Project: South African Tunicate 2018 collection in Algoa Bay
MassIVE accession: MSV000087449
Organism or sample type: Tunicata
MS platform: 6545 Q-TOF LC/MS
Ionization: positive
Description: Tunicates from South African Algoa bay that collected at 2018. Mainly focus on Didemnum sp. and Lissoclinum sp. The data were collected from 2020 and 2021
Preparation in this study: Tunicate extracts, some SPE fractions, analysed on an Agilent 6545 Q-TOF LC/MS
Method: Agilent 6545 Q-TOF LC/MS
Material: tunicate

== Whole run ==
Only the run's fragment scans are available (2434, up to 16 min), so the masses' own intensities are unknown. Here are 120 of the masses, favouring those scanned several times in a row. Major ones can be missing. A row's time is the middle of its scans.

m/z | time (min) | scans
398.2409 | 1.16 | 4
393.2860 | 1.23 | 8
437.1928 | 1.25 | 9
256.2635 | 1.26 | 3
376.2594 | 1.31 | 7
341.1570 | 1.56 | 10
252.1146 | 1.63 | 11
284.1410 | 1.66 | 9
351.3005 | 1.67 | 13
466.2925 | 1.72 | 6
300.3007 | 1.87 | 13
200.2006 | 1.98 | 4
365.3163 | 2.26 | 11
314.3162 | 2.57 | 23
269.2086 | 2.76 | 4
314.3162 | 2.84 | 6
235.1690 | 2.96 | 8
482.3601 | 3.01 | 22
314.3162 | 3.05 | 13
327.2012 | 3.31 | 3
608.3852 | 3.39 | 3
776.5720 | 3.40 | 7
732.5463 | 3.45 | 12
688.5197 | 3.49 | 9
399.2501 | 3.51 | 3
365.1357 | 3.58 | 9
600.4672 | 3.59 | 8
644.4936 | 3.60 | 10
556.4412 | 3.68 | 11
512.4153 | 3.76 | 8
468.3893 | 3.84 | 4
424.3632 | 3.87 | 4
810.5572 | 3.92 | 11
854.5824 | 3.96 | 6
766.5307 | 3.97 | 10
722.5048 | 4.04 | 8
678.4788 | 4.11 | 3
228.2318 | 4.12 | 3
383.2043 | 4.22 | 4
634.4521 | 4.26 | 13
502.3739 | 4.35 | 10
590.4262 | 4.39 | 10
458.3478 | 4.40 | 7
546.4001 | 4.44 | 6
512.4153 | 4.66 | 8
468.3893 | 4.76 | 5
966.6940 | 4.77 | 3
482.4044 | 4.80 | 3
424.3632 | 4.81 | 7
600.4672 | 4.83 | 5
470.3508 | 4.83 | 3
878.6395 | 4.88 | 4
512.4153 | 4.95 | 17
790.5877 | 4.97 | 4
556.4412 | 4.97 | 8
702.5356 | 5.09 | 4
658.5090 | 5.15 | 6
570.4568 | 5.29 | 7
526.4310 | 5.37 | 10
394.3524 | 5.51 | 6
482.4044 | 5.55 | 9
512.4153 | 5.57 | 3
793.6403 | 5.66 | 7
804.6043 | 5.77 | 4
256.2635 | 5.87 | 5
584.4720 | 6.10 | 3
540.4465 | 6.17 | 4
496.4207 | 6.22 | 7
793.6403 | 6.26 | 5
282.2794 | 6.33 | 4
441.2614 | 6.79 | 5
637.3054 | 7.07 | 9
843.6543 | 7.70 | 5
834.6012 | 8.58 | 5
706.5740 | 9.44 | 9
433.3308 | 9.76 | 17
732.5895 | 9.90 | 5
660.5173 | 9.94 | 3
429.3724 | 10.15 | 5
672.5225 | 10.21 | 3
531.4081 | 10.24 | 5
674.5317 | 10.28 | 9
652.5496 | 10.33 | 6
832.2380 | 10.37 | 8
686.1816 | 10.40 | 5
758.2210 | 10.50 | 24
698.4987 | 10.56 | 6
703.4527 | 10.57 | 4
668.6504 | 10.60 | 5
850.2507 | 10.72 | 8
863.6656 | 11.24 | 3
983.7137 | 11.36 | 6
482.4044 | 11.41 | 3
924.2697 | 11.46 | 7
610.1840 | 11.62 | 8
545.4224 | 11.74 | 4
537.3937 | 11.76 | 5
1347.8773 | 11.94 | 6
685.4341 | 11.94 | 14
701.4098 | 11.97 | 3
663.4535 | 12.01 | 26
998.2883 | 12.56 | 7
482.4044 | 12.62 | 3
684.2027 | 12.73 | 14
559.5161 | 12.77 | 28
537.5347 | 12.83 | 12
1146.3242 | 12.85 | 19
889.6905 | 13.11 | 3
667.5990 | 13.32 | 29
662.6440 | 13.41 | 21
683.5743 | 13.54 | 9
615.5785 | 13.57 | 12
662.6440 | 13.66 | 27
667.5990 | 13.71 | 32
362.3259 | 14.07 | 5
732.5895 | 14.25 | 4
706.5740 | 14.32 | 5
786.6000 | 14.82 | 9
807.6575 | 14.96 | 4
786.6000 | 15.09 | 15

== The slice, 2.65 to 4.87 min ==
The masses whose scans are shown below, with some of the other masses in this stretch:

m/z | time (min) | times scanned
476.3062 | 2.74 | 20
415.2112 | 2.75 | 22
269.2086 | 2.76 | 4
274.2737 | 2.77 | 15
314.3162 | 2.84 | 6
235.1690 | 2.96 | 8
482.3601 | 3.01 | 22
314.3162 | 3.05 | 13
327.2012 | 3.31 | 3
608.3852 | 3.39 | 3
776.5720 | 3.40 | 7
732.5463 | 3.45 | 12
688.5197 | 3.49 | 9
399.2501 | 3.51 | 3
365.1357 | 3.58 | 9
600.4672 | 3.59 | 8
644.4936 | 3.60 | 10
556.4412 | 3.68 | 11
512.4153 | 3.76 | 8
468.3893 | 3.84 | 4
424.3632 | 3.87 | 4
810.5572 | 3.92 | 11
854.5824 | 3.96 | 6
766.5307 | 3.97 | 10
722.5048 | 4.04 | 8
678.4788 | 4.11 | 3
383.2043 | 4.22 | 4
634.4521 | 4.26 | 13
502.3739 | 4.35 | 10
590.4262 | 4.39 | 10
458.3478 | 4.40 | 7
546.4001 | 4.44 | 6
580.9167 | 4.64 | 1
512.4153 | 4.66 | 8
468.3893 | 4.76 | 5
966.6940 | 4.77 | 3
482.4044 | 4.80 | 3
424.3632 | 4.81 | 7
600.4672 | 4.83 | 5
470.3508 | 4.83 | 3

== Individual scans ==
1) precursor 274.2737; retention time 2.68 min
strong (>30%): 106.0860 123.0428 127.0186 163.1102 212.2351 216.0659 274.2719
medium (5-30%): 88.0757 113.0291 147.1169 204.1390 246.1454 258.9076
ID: Fragments with one fitting formula: 106.0860 C4H12NO2+, 88.0757 C4H10NO+.

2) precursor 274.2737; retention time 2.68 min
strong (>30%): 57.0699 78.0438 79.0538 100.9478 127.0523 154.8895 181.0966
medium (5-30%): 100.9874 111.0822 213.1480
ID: Ion formula probably C16H36NO2+. Some main peaks are unassigned, so the spectrum may be mixed.

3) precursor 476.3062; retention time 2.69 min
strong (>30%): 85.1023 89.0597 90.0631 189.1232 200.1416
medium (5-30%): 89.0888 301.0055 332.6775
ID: [M+NH4]+ of C20H42O11, probably decaethylene glycol, OCCOCCOCCOCCOCCOCCOCCOCCOCCOCCO.

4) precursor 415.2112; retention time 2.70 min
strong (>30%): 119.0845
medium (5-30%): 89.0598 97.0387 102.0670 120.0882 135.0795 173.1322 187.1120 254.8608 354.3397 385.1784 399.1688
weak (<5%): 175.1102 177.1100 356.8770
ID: Ion formula probably C24H31O6+.
Fragment ions: 119.0845 = C9H11+; 135.0795 = C9H11O+; 173.1322 = C13H17+; 187.1120 = C13H15O+

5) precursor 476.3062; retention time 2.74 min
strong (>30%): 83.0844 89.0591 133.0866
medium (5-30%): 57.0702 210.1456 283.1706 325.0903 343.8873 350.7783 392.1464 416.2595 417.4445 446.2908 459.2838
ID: [M+NH4]+ of C20H42O11, probably decaethylene glycol, OCCOCCOCCOCCOCCOCCOCCOCCOCCOCCO.
Fragment ions: 57.0702 = C4H9+; 89.0591 = C4H9O2+ (*CCOCCO); 133.0866 = C6H13O3+ (*CCOCCOCCO)
Possible structures for C20H42O11 [M+NH4]+ (probability): decaethylene glycol, OCCOCCOCCOCCOCCOCCOCCOCCOCCOCCO, p=0.87; none of these, p=0.13

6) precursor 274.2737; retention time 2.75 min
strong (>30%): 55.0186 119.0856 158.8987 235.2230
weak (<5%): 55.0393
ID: Ion formula probably C16H36NO2+.

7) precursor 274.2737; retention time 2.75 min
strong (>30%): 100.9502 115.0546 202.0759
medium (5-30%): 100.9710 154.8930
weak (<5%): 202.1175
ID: Ion formula probably C16H36NO2+. Some main peaks are unassigned, so the spectrum may be mixed.

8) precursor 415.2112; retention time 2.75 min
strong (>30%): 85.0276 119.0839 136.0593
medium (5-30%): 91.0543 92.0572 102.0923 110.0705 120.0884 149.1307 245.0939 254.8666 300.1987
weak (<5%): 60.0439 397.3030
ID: Ion formula probably C24H31O6+. Some main peaks are unassigned, so the spectrum may be mixed.

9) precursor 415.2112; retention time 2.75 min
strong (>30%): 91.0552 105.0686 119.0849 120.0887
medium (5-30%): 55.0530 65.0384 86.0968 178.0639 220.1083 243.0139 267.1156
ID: Fragments with one fitting formula: 119.0849 C9H11+, 86.0968 C5H12N+, 65.0384 C5H5+.

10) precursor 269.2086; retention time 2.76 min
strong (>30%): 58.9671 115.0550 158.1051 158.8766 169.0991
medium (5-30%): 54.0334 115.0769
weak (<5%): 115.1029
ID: Fragments with one fitting formula: 54.0334 C3H4N+.

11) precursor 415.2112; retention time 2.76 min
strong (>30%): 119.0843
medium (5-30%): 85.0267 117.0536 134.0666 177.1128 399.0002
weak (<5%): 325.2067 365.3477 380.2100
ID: Ion formula probably C24H31O6+.

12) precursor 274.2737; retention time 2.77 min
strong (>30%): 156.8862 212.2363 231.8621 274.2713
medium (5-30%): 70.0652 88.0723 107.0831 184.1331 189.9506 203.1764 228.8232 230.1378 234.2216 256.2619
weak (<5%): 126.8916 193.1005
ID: Neutral losses: H2O to 256.2619. Fragments with one fitting formula: 70.0652 C4H8N+. Commonly read as 70.0652 (proline immonium), though other structures fit.

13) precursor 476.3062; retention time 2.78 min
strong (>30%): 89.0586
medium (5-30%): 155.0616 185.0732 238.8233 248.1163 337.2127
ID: Ion formula probably C20H46NO11+. This scan alone may not settle the call.

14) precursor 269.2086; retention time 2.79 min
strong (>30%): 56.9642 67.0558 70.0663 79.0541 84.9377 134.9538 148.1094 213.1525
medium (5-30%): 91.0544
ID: No annotation.

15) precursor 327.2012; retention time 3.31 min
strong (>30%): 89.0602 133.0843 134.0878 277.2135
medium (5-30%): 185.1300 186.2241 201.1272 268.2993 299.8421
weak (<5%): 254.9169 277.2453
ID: Tentatively heptaethylene glycol, OCCOCCOCCOCCOCCOCCOCCO (C14H30O8, [M+H]+). Some main peaks are unassigned, so the spectrum may be mixed.

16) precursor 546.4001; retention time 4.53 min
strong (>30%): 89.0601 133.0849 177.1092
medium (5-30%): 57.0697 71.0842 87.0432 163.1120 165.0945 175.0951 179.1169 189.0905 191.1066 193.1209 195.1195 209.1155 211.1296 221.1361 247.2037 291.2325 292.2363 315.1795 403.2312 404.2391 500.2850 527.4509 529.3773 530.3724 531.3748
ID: Likely formula C29H52O8 ([M+NH4]+, ion C29H56NO8+). Likely class: Phenol ethers.
Fragment ions: 57.0697 = C4H9+; 87.0432 = C4H7O2+; 163.1120 = C11H15O+; 189.0905 = C12H13O2+; 191.1066 = C12H15O2+; 291.2325 = C19H31O2+; 315.1795 = C16H27O6+; 403.2312 = C20H35O8+
Possible structures for C29H52O8 [M+NH4]+ (probability): CCCCCCCCCc1ccc(OCCOCCOCCOCCOCCOCCOCCO)cc1, p=0.45; CC(C)CCCCCCc1ccc(OCCOCCOCCOCCOCCOCCOCCO)cc1, p=0.07; none of these, p=0.48

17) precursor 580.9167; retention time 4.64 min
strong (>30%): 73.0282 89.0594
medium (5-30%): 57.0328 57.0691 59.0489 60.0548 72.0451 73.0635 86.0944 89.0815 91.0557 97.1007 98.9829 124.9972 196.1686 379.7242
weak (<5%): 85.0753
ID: Fragments with one fitting formula: 97.1007 C7H13+, 89.0594 C4H9O2+, 73.0282 C3H5O2+, 72.0451 C3H6NO+, 59.0489 C3H7O+, 57.0691 C4H9+, 57.0328 C3H5O+. Commonly read as 89.0594 (polyethylene glycol unit), though other structures fit.

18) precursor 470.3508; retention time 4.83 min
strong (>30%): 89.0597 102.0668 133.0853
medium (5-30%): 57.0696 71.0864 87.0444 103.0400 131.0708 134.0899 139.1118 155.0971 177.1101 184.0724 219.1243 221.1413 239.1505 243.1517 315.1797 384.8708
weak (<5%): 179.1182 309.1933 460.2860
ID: Fragments with one fitting formula: 139.1118 C9H15O+, 131.0708 C6H11O3+, 89.0597 C4H9O2+, 87.0444 C4H7O2+, 71.0864 C5H11+, 57.0696 C4H9+. Commonly read as 89.0597 (polyethylene glycol unit), though other structures fit.

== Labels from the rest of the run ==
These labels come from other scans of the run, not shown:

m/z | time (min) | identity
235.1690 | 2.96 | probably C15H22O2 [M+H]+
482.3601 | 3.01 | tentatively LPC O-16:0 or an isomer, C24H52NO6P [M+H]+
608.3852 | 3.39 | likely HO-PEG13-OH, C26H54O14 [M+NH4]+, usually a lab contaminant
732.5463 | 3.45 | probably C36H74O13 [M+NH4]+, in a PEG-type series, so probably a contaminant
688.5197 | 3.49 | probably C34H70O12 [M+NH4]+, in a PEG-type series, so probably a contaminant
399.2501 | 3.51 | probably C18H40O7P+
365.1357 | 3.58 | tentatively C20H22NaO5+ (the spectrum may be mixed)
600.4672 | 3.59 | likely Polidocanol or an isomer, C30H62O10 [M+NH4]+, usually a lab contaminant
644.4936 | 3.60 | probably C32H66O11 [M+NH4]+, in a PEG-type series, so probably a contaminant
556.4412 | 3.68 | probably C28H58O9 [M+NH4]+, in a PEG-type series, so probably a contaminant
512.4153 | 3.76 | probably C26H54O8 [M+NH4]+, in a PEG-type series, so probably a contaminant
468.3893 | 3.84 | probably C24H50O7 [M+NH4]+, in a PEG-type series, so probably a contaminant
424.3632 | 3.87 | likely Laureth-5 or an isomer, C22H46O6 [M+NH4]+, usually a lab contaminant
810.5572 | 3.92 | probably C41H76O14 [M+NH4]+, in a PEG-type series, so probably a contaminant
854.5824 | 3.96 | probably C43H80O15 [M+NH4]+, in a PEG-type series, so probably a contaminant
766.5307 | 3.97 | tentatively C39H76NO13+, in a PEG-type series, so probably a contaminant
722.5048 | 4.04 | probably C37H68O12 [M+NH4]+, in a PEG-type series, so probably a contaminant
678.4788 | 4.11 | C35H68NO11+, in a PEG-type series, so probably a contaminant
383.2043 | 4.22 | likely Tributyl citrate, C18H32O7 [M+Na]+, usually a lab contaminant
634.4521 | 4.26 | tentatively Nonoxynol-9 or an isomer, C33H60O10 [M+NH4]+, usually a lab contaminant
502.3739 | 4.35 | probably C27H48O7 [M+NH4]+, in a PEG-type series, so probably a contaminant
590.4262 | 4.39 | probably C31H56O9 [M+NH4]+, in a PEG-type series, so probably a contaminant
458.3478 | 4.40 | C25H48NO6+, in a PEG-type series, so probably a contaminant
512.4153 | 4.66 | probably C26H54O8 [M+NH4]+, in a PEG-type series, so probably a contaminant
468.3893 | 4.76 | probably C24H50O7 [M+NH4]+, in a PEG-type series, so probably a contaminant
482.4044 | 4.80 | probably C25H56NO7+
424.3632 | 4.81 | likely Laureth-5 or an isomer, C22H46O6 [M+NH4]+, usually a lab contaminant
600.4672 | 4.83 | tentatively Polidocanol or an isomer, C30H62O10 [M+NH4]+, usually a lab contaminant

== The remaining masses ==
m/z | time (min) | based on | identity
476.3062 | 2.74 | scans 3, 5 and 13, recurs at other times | likely decaethylene glycol, C20H42O11 [M+NH4]+, usually a lab contaminant (perhaps background, or a peak's tail)
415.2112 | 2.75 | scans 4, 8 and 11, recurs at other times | tentatively C24H31O6+ (perhaps background, or a peak's tail)
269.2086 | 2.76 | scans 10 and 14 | unknown
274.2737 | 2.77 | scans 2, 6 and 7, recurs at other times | tentatively C16H36NO2+ (the spectrum may be mixed) (perhaps background, or a peak's tail)
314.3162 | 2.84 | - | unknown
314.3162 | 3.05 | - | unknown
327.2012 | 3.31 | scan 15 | tentatively heptaethylene glycol, C14H30O8 [M+H]+ (the spectrum may be mixed), usually a lab contaminant
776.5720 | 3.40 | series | probably an ethoxylated polymer, in a series 44.026 Da apart in neutral mass
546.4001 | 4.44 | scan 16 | probably C29H52O8 [M+NH4]+, in a PEG-type series, so probably a contaminant
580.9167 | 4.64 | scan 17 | unknown
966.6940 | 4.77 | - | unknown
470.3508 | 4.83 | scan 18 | unknown